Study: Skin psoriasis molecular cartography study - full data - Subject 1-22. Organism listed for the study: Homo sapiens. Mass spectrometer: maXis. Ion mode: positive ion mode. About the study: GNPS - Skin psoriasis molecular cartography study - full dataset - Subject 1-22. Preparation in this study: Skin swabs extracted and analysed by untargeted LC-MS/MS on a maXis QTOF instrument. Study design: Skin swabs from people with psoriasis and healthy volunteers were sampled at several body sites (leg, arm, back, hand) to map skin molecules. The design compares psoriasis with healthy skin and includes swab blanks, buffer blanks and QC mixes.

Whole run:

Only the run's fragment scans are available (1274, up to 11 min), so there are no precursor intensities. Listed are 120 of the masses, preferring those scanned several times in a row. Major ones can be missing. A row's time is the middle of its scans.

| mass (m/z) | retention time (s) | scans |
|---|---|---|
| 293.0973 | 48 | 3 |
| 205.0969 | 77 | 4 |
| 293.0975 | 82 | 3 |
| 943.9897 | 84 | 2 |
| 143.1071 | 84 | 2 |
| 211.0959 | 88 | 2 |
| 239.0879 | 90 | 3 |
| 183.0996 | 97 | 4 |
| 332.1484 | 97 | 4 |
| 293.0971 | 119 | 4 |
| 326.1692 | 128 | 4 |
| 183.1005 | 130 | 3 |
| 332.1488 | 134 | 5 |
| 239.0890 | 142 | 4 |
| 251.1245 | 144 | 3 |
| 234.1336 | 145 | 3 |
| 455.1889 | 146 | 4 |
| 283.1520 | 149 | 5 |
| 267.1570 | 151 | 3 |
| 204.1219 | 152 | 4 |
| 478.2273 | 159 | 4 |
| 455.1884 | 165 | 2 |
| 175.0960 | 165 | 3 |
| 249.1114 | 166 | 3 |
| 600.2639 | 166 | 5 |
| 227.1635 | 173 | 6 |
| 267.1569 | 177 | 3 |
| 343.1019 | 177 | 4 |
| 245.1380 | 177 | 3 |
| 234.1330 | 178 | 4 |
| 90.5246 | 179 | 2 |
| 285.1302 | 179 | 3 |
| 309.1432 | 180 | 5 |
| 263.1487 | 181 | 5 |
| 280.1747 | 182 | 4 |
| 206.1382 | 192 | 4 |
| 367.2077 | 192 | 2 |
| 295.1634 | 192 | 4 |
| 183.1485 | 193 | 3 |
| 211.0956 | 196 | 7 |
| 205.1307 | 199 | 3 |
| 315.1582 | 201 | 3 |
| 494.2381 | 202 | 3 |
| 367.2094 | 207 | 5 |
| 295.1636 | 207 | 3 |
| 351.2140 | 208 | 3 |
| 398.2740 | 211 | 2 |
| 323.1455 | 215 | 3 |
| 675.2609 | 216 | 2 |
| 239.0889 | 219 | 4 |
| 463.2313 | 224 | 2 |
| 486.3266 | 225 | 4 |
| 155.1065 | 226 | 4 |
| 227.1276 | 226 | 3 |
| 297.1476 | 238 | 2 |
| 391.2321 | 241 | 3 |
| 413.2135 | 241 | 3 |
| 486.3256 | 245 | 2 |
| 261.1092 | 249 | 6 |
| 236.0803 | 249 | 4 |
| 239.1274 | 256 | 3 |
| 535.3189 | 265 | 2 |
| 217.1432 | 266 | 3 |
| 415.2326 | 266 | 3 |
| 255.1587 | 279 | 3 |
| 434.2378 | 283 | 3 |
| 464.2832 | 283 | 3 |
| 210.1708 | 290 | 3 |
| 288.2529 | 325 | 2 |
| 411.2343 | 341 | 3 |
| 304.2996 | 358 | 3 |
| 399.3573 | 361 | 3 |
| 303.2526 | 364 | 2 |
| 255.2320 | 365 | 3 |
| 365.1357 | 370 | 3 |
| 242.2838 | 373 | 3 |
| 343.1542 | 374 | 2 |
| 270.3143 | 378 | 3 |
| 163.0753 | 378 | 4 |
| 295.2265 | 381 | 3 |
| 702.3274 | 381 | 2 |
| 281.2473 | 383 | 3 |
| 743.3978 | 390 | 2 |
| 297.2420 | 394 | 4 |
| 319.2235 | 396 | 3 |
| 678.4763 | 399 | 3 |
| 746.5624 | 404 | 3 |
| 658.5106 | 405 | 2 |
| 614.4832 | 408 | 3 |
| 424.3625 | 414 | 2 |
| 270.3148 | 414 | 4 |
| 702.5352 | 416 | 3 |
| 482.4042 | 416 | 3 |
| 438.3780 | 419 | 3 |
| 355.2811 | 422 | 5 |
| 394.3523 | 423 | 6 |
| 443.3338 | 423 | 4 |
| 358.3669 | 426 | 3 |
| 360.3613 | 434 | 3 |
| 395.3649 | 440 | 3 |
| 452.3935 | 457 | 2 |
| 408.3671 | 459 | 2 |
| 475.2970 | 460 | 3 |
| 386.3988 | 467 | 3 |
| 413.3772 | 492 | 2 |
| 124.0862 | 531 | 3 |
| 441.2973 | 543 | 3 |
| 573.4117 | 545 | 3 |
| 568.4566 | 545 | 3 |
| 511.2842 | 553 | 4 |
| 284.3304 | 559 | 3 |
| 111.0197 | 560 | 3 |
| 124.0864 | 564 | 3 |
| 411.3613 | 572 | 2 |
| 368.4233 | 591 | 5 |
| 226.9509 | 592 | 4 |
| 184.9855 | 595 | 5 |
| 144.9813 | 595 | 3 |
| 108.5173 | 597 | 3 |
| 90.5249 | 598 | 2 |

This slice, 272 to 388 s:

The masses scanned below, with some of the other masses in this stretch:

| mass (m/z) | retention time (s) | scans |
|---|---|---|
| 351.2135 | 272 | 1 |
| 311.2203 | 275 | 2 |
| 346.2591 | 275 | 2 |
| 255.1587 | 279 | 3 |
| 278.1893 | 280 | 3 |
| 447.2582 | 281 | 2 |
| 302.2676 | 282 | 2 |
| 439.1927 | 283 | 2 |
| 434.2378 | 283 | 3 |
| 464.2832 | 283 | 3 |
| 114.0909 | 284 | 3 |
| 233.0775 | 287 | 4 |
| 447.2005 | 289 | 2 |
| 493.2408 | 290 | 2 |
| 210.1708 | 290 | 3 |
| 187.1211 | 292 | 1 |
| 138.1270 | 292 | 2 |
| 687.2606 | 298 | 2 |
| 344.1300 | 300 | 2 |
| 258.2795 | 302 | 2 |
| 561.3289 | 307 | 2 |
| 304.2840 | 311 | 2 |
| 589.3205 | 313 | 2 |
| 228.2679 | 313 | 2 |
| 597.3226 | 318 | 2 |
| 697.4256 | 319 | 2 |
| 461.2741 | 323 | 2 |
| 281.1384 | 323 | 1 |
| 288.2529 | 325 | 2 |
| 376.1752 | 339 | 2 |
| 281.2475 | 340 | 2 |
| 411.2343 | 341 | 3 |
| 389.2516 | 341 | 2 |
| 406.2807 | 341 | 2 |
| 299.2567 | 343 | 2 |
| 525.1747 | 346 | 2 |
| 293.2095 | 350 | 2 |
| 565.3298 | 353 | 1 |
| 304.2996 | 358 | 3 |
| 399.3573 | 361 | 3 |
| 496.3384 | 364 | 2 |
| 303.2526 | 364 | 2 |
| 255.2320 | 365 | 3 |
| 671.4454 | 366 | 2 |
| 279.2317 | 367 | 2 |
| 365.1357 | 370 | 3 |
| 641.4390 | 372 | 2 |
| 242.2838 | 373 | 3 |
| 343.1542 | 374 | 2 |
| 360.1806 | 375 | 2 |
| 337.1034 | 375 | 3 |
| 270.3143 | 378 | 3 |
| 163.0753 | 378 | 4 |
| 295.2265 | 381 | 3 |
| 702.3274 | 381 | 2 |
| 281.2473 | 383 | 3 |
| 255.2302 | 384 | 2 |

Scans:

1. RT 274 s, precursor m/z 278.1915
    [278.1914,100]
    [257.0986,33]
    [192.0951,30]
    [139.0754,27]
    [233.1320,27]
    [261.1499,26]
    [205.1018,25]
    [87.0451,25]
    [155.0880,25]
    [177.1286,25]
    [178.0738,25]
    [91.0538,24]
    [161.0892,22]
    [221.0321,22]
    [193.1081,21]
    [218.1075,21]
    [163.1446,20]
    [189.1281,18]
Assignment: The ion is C20H24N+. A better scan would help confirm this.

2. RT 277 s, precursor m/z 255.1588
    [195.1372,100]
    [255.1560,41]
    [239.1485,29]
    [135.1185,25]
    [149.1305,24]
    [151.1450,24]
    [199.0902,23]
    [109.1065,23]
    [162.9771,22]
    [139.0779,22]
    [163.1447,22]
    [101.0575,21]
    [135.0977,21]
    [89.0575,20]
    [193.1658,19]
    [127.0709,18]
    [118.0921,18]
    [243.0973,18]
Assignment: Best ion formula, uncertain: C14H23O4+. Some main peaks are unassigned, so the spectrum may be mixed.

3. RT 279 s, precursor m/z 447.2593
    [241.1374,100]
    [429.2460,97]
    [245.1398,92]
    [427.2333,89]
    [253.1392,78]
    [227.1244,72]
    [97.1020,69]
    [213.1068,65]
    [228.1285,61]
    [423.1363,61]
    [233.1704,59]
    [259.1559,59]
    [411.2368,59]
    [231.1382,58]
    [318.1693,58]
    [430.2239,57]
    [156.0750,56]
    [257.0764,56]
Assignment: Best ion formula, uncertain: C22H39O9+. A better scan would help confirm this. Some main peaks are unassigned, so the spectrum may be mixed.

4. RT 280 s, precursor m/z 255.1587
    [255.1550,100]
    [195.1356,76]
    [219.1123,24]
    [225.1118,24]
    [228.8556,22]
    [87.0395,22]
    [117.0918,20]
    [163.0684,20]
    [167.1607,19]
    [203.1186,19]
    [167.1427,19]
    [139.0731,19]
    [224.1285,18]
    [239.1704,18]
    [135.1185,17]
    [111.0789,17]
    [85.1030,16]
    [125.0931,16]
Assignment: By mass alone: 117.0918 C6H13O2+. Formula: undetermined. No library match.

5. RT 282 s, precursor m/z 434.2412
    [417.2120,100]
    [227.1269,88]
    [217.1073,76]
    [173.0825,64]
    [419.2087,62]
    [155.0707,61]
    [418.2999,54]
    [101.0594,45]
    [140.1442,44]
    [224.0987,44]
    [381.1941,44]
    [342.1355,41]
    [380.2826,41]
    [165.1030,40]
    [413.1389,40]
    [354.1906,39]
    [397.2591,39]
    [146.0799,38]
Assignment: Best ion formula, uncertain: C20H36NO9+. A better scan would help confirm this.

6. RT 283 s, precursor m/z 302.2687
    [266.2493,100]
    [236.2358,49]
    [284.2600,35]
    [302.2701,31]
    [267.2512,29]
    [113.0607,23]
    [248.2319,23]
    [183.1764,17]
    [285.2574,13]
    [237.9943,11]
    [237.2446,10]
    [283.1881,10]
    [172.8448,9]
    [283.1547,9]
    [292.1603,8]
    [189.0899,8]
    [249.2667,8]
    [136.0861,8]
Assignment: Best ion formula, uncertain: C17H36NO3+.
Peak assignments: 113.0607: C6H9O2+; 236.2358: C16H30N+; 266.2493: C17H32NO+ loss of 2 H2O; 284.2600: C17H34NO2+ loss of H2O; 302.2701: C17H36NO3+ precursor

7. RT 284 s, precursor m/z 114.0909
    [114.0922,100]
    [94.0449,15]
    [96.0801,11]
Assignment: C6H12NO+; most likely C6H11NO as [M+H]+. No structure assigned.

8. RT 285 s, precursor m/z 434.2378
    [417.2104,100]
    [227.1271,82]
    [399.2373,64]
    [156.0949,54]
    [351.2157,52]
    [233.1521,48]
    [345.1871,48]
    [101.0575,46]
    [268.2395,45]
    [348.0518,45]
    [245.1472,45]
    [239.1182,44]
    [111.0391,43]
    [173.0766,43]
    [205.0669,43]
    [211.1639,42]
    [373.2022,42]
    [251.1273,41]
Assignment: The ion is C20H36NO9+. A better scan would help confirm this. Some main peaks are unassigned, so the spectrum may be mixed.

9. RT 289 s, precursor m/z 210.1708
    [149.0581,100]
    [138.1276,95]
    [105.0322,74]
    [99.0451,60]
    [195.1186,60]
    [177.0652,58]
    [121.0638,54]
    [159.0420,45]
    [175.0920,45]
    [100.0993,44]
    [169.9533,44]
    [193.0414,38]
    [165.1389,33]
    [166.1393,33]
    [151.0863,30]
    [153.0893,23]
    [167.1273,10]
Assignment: By mass alone: 165.1389 C10H17N2+, 138.1276 C9H16N+. Formula: undetermined. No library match.

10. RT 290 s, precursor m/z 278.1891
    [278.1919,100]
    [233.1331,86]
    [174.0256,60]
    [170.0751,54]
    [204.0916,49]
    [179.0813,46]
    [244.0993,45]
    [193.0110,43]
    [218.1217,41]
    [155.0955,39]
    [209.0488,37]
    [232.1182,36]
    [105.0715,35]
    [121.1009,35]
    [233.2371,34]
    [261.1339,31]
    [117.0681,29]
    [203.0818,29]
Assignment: Best ion formula, uncertain: C20H24N+. Some main peaks are unassigned, so the spectrum may be mixed.

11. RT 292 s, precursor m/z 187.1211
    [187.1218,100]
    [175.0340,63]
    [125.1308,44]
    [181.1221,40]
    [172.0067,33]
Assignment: Best ion formula, uncertain: C10H16N2Na+. Another ion of the same compound would help confirm this.

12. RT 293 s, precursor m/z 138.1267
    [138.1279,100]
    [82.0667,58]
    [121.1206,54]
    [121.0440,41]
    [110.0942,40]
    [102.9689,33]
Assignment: Best ion formula, uncertain: C9H16N+. A better scan would help confirm this. Some main peaks are unassigned, so the spectrum may be mixed.

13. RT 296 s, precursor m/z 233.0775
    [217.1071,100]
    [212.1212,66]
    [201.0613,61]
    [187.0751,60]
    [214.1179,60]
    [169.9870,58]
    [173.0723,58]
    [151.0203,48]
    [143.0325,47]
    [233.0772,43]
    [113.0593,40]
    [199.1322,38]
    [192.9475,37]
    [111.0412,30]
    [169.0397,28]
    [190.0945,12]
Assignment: Best ion formula, uncertain: C11H14NaO4+. A better scan would help confirm this. Some main peaks are unassigned, so the spectrum may be mixed.

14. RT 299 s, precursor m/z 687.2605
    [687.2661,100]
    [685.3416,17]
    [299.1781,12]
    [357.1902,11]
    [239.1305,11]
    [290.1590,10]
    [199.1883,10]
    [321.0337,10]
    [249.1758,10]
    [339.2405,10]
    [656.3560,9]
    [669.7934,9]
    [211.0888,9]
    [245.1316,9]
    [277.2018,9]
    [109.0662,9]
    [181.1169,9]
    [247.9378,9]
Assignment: Best ion formula, uncertain: C30H48KO15+. Another ion of the same compound would help confirm this.

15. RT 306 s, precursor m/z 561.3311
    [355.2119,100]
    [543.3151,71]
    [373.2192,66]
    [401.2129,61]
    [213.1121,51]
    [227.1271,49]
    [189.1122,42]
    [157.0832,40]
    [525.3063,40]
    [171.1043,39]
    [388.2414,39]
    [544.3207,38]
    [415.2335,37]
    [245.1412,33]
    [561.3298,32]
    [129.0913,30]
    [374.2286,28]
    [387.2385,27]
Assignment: Best ion formula, uncertain: C28H49O11+. A better scan would help confirm this.
Peak assignments: 129.0913: C7H13O2+; 189.1122: C9H17O4+; 213.1121: C11H17O4+; 227.1271: C12H19O4+; 355.2119: C19H31O6+; 373.2192: C19H33O7+; 387.2385: C20H35O7+; 415.2335: C21H35O8+; 525.3063: C28H45O9+ loss of 2 H2O; 543.3151: C28H47O10+ loss of H2O; 544.3207: C28H48O10+•; 561.3298: C28H49O11+ precursor

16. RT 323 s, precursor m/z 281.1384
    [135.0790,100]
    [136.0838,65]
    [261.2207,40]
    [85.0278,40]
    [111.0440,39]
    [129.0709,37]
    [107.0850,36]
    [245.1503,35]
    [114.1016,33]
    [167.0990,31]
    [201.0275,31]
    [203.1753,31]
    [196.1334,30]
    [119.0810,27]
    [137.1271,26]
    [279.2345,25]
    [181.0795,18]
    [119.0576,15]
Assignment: Best ion formula, uncertain: C15H21O5+. Some main peaks are unassigned, so the spectrum may be mixed.

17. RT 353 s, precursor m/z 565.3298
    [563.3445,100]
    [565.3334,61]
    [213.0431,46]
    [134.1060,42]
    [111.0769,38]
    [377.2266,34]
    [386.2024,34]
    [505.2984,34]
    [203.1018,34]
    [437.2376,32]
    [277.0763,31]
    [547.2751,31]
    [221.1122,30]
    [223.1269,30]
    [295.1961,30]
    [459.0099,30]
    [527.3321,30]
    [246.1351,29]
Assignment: Formula: undetermined. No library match.

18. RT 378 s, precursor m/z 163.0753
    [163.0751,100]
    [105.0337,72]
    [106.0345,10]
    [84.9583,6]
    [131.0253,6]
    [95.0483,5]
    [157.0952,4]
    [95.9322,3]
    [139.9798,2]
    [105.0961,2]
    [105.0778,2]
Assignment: The ion is C10H11O2+. A better scan would help confirm this.
Structure candidates, most likely first: Allyl benzoate, C=CCOC(=O)c1ccccc1 as [M+H]+ 0.23; Benzoylacetone, CC(=O)CC(=O)c1ccccc1 as [M+H]+ 0.19; 3-hydroxypropyl benzoate, O=C(OCCCO)c1ccccc1 as [M+H-H2O]+ 0.03; cyclopropyl benzoate, O=C(OC1CC1)c1ccccc1 as [M+H]+ 0.03; not listed 0.52
Peak assignments: 95.0483: C6H7O+ loss of C4H4O; 105.0337: C7H5O+ loss of C3H6O; 163.0751: C10H11O2+ precursor

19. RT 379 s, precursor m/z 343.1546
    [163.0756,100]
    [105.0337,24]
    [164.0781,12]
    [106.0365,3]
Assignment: Tentatively Di(propylene glycol) dibenzoate, CC(COCC(C)OC(=O)c1ccccc1)OC(=O)c1ccccc1 or a related isomer (C20H22O5, [M+H]+). A better scan would help confirm this.
Structure candidates for C20H22O5 [M+H]+, most likely first: Di(propylene glycol) dibenzoate, CC(COCC(C)OC(=O)c1ccccc1)OC(=O)c1ccccc1 0.39; 2-(2-benzoyloxypropoxy)propyl benzoate, CC(COC(=O)c1ccccc1)OCC(C)OC(=O)c1ccccc1 0.08; 3-(3-benzoyloxypropoxy)propyl benzoate, O=C(OCCCOCCCOC(=O)c1ccccc1)c1ccccc1 0.07; not listed 0.46
Peak assignments: 105.0337: C7H5O+; 163.0756: C10H11O2+

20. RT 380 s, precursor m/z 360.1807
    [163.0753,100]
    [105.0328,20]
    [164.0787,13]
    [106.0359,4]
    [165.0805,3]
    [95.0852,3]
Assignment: Elutes with scan 19, and the two masses fit one molecule, C20H22O5, as [M+H]+ there and [M+NH4]+ here. [M+NH4]+ of C20H22O5; best candidate, uncertain: Di(propylene glycol) dibenzoate, CC(COCC(C)OC(=O)c1ccccc1)OC(=O)c1ccccc1. Likely class: Benzene and substituted derivatives.
Structure candidates for C20H22O5 [M+NH4]+, most likely first: Di(propylene glycol) dibenzoate, CC(COCC(C)OC(=O)c1ccccc1)OC(=O)c1ccccc1 0.61; 2-(2-benzoyloxypropoxy)propyl benzoate, CC(COC(=O)c1ccccc1)OCC(C)OC(=O)c1ccccc1 0.14; 2-(1-benzoyloxypropan-2-yloxy)propyl benzoate, CC(COC(=O)c1ccccc1)OC(C)COC(=O)c1ccccc1 0.06; 3-(3-benzoyloxypropoxy)propyl benzoate, O=C(OCCCOCCCOC(=O)c1ccccc1)c1ccccc1 0.04; not listed 0.15
Peak assignments: 105.0328: C7H5O+; 163.0753: C10H11O2+

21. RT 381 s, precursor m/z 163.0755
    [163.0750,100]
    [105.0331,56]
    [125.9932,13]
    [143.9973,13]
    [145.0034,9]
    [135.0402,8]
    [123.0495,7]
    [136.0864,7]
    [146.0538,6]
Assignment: C10H11O2+; most likely C10H10O2 as [M+H]+. No structure assigned.

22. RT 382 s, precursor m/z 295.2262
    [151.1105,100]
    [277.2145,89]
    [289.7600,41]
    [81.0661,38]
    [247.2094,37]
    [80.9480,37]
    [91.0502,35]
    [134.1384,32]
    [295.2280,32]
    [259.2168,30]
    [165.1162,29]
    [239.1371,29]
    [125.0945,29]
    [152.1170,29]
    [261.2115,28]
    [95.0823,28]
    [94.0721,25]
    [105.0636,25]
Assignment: The ion is C18H31O3+. Some main peaks are unassigned, so the spectrum may be mixed.

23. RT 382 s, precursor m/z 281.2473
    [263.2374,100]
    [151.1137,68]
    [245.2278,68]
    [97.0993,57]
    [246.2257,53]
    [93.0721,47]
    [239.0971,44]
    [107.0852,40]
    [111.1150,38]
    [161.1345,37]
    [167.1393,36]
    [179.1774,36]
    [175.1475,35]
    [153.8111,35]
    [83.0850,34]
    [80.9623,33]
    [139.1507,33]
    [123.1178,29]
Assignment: The ion is C18H33O2+. Some main peaks are unassigned, so the spectrum may be mixed.

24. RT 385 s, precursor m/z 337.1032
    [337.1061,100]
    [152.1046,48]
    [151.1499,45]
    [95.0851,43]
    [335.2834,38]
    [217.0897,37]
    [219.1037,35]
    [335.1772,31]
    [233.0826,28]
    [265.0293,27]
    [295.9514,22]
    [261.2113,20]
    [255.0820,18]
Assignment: Best ion formula, uncertain: C18H18NaO5+. Another ion of the same compound would help confirm this.

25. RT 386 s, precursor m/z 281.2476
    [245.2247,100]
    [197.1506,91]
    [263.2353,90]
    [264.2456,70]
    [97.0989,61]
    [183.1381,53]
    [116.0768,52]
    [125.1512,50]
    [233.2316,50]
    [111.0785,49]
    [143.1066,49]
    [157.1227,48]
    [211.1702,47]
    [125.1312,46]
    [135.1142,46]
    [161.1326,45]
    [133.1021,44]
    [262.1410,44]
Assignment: The ion is C18H33O2+. Some main peaks are unassigned, so the spectrum may be mixed.

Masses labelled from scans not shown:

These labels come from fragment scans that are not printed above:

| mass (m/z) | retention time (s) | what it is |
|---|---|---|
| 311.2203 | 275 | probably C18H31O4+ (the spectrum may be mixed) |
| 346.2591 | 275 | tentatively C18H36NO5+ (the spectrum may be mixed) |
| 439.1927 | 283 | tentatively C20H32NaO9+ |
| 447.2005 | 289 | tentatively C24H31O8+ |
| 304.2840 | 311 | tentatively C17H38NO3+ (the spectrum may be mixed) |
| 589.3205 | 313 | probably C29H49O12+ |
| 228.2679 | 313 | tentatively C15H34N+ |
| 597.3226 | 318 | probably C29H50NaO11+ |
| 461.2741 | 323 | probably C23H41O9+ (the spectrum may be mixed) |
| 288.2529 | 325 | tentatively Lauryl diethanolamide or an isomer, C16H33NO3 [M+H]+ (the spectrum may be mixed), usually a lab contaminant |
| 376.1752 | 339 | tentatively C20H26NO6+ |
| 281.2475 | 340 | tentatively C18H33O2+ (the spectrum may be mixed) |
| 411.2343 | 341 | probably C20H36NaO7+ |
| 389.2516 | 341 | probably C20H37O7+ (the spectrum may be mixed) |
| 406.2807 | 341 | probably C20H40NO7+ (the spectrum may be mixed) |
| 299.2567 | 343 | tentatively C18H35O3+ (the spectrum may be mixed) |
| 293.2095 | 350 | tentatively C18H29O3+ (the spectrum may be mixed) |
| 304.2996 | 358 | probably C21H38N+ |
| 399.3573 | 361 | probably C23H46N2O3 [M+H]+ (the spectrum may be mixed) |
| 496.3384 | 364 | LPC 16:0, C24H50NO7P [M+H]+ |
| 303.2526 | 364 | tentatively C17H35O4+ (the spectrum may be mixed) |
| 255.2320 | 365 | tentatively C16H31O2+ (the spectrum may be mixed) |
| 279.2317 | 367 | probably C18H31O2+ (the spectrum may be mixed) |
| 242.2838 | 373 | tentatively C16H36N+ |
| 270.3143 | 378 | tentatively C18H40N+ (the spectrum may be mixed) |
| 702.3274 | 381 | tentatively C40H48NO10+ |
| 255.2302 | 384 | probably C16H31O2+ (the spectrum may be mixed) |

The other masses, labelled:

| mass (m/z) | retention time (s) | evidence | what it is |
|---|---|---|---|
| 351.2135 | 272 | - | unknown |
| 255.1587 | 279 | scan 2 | tentatively C14H23O4+ (the spectrum may be mixed) |
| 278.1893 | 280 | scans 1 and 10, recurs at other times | probably C20H24N+ (perhaps background, or a peak's tail) |
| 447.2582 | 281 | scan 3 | tentatively C22H39O9+ (the spectrum may be mixed) |
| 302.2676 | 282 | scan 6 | tentatively C17H36NO3+ |
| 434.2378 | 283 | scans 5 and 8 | tentatively C20H36NO9+ |
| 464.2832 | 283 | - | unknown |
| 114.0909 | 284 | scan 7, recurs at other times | probably C6H11NO [M+H]+ (perhaps background, or a peak's tail) |
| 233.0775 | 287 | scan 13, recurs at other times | tentatively C11H14NaO4+ (the spectrum may be mixed) (perhaps background, or a peak's tail) |
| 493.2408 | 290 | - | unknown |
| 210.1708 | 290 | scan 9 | unknown |
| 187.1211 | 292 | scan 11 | tentatively C10H16N2Na+ |
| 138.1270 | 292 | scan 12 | tentatively C9H16N+ (the spectrum may be mixed) |
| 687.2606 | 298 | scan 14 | tentatively C30H48KO15+ |
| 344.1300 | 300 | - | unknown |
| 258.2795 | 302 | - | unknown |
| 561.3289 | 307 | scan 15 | tentatively C28H49O11+ |
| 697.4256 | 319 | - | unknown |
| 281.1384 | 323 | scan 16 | tentatively C15H21O5+ (the spectrum may be mixed) |
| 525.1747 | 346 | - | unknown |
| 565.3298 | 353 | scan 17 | unknown |
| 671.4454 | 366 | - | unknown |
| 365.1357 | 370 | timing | probably [M+Na]+ of the molecule that gives 343.1542 (tentatively Di(propylene glycol) dibenzoate or an isomer), usually a lab contaminant |
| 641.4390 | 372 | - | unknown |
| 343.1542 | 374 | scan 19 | tentatively Di(propylene glycol) dibenzoate or an isomer, C20H22O5 [M+H]+, usually a lab contaminant |
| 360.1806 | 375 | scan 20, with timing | probably [M+NH4]+ of the molecule that gives 343.1542 (tentatively Di(propylene glycol) dibenzoate or an isomer), usually a lab contaminant |
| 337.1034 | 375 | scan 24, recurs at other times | tentatively C18H18NaO5+ (perhaps background, or a peak's tail) |
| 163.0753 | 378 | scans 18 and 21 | probably C10H10O2 [M+H]+ |
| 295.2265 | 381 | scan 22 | probably C18H31O3+ (the spectrum may be mixed) |
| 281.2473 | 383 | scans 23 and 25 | probably C18H33O2+ (the spectrum may be mixed) |

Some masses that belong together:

- At 374 s, 3 masses probably come from one molecule, tentatively Di(propylene glycol) dibenzoate or an isomer (C20H22O5), usually a lab contaminant: 343.1542 [M+H]+, 365.1357 [M+Na]+ and 360.1806 [M+NH4]+.